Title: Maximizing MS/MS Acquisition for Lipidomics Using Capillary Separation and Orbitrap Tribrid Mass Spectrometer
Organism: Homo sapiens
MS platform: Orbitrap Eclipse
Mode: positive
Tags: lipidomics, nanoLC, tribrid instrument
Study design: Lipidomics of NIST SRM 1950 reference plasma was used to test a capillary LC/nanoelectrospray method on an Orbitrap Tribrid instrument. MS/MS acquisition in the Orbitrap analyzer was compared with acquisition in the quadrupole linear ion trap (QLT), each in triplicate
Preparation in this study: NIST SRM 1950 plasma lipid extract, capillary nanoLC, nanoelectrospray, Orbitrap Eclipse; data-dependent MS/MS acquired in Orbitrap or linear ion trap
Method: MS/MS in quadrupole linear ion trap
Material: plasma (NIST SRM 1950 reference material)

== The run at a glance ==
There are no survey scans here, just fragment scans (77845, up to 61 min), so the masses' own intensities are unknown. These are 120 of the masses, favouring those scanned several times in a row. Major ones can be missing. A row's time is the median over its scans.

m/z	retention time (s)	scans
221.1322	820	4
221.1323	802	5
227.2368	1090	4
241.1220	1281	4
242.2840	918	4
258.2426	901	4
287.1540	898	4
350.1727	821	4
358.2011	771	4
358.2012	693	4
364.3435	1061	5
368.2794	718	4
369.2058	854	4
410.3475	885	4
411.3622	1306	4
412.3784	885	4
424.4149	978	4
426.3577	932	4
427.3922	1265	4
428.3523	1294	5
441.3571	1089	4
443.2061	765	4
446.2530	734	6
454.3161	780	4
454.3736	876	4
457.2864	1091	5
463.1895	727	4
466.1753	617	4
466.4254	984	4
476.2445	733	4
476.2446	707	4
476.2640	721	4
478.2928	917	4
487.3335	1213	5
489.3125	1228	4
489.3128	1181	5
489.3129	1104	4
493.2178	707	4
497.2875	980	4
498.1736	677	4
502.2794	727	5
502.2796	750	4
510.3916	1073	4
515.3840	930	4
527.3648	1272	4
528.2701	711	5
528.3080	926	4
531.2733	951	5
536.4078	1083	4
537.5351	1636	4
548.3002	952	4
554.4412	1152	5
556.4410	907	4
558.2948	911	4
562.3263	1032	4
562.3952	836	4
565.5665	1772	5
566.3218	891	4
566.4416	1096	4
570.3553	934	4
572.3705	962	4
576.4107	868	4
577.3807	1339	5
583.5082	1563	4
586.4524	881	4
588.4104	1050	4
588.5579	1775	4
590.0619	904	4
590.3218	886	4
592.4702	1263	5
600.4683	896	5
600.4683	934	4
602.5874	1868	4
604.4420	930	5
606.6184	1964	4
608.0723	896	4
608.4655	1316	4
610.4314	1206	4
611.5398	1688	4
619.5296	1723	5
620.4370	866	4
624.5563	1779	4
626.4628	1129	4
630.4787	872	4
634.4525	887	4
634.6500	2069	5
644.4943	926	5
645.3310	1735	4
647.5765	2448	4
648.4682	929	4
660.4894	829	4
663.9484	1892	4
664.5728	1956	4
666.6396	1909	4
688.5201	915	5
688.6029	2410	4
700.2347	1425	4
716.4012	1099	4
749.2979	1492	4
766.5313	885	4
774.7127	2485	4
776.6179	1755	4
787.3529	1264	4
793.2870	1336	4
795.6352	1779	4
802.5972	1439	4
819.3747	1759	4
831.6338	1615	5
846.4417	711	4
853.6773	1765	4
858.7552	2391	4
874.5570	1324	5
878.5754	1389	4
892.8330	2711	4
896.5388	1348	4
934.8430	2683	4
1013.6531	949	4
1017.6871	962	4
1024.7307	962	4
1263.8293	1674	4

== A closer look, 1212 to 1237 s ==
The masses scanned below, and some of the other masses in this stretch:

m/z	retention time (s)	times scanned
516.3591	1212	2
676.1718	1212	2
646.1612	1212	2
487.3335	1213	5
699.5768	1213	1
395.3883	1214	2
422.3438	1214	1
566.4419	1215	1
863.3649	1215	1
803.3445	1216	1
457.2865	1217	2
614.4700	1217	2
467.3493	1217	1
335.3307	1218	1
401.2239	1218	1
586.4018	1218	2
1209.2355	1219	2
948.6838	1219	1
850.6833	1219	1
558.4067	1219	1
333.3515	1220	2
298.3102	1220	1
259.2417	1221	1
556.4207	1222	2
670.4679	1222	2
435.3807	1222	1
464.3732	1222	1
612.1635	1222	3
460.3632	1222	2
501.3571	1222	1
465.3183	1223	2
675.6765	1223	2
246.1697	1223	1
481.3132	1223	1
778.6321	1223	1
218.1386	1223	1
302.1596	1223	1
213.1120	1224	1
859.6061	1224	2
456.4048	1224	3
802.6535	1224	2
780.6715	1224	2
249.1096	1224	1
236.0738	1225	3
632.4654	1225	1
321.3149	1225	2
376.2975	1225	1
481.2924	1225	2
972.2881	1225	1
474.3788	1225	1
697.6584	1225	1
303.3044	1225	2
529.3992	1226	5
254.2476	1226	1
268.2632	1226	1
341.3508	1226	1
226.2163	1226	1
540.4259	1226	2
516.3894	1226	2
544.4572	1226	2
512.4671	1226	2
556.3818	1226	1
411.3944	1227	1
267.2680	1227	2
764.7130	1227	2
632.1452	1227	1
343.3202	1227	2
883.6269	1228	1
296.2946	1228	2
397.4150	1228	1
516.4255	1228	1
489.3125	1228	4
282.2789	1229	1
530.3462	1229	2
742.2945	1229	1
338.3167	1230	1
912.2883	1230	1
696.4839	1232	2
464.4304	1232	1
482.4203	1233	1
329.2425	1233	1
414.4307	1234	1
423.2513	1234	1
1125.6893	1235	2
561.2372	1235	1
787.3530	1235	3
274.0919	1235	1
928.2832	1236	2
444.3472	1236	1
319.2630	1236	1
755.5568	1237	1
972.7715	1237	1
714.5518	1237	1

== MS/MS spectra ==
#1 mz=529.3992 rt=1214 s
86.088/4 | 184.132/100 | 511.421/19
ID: Formula candidates: C32H53N2O4+, score 0.10.

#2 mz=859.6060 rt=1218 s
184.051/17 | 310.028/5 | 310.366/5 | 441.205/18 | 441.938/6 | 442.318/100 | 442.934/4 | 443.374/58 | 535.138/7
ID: Ion formula probably C52H84NaO8+. (p = 0.79).
Peak formulas, by exact mass: m/z 442.318 C30H43NaO+• | m/z 441.205 C29H29O4+ | m/z 184.051 C12H8O2+•

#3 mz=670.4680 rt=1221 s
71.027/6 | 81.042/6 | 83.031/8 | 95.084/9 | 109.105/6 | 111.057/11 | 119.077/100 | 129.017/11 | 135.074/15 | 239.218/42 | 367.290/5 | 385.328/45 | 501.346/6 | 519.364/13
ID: Ion formula probably C40H64NO7+. This scan alone may not settle the call. Some main peaks are unassigned, so the spectrum may be mixed.

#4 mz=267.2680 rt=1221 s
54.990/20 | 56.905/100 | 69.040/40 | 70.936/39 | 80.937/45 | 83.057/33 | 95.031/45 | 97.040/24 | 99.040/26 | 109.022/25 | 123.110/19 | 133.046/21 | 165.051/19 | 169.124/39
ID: Ion formula C18H35O+; adduct and structure open. This scan alone may not settle the call. Some main peaks are unassigned, so the spectrum may be mixed.

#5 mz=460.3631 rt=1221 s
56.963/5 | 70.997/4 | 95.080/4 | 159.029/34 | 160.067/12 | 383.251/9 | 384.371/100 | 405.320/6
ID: Ion formula C25H50NO6+; adduct and structure open. This scan alone may not settle the call.

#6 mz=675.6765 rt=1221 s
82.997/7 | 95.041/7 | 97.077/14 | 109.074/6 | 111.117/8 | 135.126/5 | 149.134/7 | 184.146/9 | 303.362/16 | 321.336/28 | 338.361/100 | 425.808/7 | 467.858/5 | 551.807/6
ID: Ion formula C44H87N2O2+; adduct and structure open. This scan alone may not settle the call.

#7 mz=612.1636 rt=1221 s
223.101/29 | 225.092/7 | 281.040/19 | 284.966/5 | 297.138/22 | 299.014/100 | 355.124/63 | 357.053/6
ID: Likely siloxane background ion. This scan alone may not settle the call. (p = 0.93)

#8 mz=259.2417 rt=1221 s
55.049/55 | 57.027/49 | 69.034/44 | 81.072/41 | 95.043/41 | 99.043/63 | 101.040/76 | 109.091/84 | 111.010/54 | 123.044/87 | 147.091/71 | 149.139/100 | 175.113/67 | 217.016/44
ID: No annotation.

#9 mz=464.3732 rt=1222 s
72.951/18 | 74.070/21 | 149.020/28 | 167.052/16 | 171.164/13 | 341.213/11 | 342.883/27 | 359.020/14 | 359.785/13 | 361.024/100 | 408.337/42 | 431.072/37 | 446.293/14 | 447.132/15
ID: Ion formula probably C28H50NO4+. This scan alone may not settle the call. Some main peaks are unassigned, so the spectrum may be mixed.

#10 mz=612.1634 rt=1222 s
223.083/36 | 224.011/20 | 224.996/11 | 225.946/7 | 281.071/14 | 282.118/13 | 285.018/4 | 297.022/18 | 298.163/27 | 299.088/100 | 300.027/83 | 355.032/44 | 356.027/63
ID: Likely siloxane background ion. This scan alone may not settle the call. (p = 0.93)

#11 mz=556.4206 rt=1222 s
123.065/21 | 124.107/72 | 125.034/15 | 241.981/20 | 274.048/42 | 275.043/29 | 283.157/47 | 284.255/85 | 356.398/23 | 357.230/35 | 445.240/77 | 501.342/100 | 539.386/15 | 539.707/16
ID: Unknown.

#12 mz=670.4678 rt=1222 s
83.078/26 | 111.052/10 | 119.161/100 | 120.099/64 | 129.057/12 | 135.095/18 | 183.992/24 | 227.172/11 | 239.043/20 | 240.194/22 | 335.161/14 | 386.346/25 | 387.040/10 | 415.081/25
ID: Ion formula probably C40H64NO7+. This scan alone may not settle the call. Some main peaks are unassigned, so the spectrum may be mixed.

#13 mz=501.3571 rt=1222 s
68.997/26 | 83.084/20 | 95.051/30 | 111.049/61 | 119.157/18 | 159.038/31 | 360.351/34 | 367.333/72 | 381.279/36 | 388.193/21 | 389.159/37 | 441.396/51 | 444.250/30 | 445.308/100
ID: Ion formula probably C31H49O5+.

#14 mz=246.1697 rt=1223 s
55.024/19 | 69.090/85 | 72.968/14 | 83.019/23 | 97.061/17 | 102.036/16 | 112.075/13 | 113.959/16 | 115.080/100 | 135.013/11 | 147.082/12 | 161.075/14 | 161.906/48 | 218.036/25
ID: Ion formula probably C12H24NO4+. Some main peaks are unassigned, so the spectrum may be mixed.

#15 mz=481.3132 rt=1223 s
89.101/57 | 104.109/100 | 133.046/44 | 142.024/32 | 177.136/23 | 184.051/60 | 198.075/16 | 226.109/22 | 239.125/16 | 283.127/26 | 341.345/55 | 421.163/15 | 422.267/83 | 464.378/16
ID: Unknown.

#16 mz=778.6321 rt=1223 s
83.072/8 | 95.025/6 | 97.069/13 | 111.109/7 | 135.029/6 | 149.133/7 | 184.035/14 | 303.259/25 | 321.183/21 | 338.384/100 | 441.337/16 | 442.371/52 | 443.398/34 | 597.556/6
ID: Ion formula probably C43H89NO8P+. Some main peaks are unassigned, so the spectrum may be mixed.

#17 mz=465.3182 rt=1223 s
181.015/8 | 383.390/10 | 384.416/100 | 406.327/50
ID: Ion formula C25H46NaO6+; adduct and structure open. This scan alone may not settle the call. Some main peaks are unassigned, so the spectrum may be mixed.

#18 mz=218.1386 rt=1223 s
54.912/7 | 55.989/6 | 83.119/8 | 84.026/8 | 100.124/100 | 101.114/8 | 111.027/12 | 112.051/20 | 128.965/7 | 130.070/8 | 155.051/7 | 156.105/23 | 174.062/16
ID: Ion formula probably C10H20NO4+. (p = 0.81)

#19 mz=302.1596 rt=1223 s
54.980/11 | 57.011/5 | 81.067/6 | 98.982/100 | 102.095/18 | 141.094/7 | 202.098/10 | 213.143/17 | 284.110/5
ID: Ion formula probably C14H24NO6+. This scan alone may not settle the call. Some main peaks are unassigned, so the spectrum may be mixed.

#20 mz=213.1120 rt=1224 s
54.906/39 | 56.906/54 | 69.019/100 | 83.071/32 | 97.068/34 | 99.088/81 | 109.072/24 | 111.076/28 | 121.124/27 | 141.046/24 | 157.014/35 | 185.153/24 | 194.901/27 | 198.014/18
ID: Ion formula probably C11H17O4+. The call may need more than this one scan. Some main peaks are unassigned, so the spectrum may be mixed.

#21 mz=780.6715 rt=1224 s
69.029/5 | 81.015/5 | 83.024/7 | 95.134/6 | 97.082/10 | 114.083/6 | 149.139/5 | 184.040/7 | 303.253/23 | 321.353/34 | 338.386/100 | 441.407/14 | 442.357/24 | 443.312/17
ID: Not annotated.

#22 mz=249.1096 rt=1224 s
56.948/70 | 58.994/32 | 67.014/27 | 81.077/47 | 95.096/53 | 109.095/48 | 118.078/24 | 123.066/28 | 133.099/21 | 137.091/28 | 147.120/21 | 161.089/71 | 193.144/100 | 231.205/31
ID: Ion formula C12H18NaO4+; adduct and structure open. Another ion of the same compound would help confirm this. Some main peaks are unassigned, so the spectrum may be mixed.

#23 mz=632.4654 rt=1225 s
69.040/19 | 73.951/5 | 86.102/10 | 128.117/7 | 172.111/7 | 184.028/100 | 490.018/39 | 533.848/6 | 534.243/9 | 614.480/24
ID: Ion formula probably C34H67NO7P+. Another ion of the same compound would help confirm this. (p = 0.52).
Peak formulas, by exact mass: m/z 184.028 C8H9O3P+• | m/z 172.111 C12H14N+

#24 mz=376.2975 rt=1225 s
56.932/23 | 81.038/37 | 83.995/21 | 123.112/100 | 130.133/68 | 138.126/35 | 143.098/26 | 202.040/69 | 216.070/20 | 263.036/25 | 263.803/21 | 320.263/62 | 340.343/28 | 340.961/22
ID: Unassigned.

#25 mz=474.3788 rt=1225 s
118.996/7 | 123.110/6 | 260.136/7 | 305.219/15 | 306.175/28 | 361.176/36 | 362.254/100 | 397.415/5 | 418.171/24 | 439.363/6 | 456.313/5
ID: Ion formula probably C26H52NO6+. (p = 0.57).
Peak formulas, by exact mass: m/z 362.254 C18H36NO6+

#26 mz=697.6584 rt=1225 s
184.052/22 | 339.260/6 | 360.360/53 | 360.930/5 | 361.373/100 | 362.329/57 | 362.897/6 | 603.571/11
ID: Ion formula C44H86N2NaO2+; adduct and structure open. Another ion of the same compound would help confirm this.

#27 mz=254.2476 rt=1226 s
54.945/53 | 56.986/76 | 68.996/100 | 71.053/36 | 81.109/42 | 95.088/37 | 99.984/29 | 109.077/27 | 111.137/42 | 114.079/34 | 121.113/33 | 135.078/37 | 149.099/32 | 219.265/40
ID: Ion formula C16H32NO+; adduct and structure open. This scan alone may not settle the call. Some main peaks are unassigned, so the spectrum may be mixed.

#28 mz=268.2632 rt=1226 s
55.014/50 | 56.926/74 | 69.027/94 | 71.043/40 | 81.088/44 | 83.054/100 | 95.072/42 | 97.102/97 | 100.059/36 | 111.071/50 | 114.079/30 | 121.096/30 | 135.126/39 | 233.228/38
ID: Ion formula C17H34NO+; adduct and structure open. This scan alone may not settle the call. Some main peaks are unassigned, so the spectrum may be mixed.

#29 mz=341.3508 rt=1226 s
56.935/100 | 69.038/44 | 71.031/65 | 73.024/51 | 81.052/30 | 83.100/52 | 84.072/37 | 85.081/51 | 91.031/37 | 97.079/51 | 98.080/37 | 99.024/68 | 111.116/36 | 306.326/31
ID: Unknown.

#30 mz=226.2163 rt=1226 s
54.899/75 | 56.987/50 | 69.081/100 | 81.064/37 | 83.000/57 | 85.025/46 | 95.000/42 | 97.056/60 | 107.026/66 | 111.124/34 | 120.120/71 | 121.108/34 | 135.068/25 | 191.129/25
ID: Unassigned.

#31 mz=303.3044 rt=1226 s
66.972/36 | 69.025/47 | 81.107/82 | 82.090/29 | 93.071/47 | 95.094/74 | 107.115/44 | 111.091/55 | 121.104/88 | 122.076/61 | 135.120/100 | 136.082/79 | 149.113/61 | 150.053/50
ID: Ion formula C22H39+; adduct and structure open. This scan alone may not settle the call. Some main peaks are unassigned, so the spectrum may be mixed.

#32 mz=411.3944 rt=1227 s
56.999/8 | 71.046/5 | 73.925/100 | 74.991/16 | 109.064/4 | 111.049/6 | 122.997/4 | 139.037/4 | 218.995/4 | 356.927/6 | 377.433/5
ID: Ion formula probably C25H51N2O2+. This scan alone may not settle the call. Some main peaks are unassigned, so the spectrum may be mixed.

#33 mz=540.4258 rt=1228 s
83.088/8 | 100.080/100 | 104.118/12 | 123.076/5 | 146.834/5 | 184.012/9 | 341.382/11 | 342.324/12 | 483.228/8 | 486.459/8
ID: Ion formula probably C31H58NO6+. Some main peaks are unassigned, so the spectrum may be mixed.

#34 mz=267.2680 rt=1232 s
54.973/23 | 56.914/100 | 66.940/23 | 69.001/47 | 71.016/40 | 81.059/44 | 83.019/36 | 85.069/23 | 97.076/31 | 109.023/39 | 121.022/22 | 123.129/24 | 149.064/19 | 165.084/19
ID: No annotation.

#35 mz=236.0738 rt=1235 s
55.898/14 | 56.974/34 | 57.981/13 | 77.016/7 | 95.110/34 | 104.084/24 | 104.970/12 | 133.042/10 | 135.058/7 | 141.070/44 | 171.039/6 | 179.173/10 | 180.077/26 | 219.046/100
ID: Ion formula probably C12H14NO2S+.

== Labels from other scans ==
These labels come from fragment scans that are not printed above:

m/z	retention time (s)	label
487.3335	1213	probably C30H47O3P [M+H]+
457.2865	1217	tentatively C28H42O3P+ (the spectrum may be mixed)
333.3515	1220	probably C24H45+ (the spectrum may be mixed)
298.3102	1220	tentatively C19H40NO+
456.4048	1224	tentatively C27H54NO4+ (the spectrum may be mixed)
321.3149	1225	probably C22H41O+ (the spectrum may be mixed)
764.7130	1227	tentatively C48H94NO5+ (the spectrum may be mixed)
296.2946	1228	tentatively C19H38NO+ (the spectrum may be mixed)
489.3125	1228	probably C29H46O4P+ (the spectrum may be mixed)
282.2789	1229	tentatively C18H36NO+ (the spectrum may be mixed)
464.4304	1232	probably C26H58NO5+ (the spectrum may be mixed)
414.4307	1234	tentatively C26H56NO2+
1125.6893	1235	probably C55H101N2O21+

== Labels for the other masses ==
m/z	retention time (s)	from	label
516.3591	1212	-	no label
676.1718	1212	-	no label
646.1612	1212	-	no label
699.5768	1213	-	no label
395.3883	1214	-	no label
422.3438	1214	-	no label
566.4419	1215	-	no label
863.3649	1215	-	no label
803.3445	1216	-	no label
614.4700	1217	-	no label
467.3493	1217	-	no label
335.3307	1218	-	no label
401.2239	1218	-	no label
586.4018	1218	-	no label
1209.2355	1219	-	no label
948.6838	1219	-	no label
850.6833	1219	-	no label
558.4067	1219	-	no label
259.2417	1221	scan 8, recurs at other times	no label (perhaps background, or a peak's tail)
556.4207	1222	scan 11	no label
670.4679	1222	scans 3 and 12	tentatively C40H64NO7+ (the spectrum may be mixed)
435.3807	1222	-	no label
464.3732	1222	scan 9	tentatively C28H50NO4+ (the spectrum may be mixed)
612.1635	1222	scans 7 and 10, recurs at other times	probably a siloxane background ion (perhaps background, or a peak's tail)
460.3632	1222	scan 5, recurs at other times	probably C25H50NO6+ (perhaps background, or a peak's tail)
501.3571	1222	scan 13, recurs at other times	tentatively C31H49O5+ (perhaps background, or a peak's tail)
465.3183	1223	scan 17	probably C25H46NaO6+ (the spectrum may be mixed)
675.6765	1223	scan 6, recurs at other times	probably C44H87N2O2+ (perhaps background, or a peak's tail)
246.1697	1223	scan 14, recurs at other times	tentatively C12H24NO4+ (the spectrum may be mixed) (perhaps background, or a peak's tail)
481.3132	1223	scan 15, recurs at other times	no label (perhaps background, or a peak's tail)
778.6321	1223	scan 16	tentatively C43H89NO8P+ (the spectrum may be mixed)
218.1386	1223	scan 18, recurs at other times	tentatively C10H20NO4+ (perhaps background, or a peak's tail)
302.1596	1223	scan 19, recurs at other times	tentatively C14H24NO6+ (the spectrum may be mixed) (perhaps background, or a peak's tail)
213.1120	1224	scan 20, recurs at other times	tentatively C11H17O4+ (the spectrum may be mixed) (perhaps background, or a peak's tail)
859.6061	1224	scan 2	tentatively C52H84NaO8+
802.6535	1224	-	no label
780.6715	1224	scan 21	no label
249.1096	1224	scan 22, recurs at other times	probably C12H18NaO4+ (the spectrum may be mixed) (perhaps background, or a peak's tail)
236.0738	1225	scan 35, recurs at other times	tentatively C12H14NO2S+ (perhaps background, or a peak's tail)
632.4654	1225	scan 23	tentatively C34H67NO7P+
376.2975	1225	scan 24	no label
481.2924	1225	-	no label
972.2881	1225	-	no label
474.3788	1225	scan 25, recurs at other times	tentatively C26H52NO6+ (perhaps background, or a peak's tail)
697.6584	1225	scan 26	probably C44H86N2NaO2+
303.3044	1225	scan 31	probably C22H39+ (the spectrum may be mixed)
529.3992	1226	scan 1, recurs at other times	no label (perhaps background, or a peak's tail)
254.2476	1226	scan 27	probably C16H32NO+ (the spectrum may be mixed)
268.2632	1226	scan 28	probably C17H34NO+ (the spectrum may be mixed)
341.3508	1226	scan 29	no label
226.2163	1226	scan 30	no label
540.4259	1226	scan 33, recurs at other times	tentatively C31H58NO6+ (the spectrum may be mixed) (perhaps background, or a peak's tail)
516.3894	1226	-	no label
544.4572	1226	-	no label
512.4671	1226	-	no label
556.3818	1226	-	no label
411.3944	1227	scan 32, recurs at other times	tentatively C25H51N2O2+ (the spectrum may be mixed) (perhaps background, or a peak's tail)
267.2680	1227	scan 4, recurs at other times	probably C18H35O+ (the spectrum may be mixed) (perhaps background, or a peak's tail)
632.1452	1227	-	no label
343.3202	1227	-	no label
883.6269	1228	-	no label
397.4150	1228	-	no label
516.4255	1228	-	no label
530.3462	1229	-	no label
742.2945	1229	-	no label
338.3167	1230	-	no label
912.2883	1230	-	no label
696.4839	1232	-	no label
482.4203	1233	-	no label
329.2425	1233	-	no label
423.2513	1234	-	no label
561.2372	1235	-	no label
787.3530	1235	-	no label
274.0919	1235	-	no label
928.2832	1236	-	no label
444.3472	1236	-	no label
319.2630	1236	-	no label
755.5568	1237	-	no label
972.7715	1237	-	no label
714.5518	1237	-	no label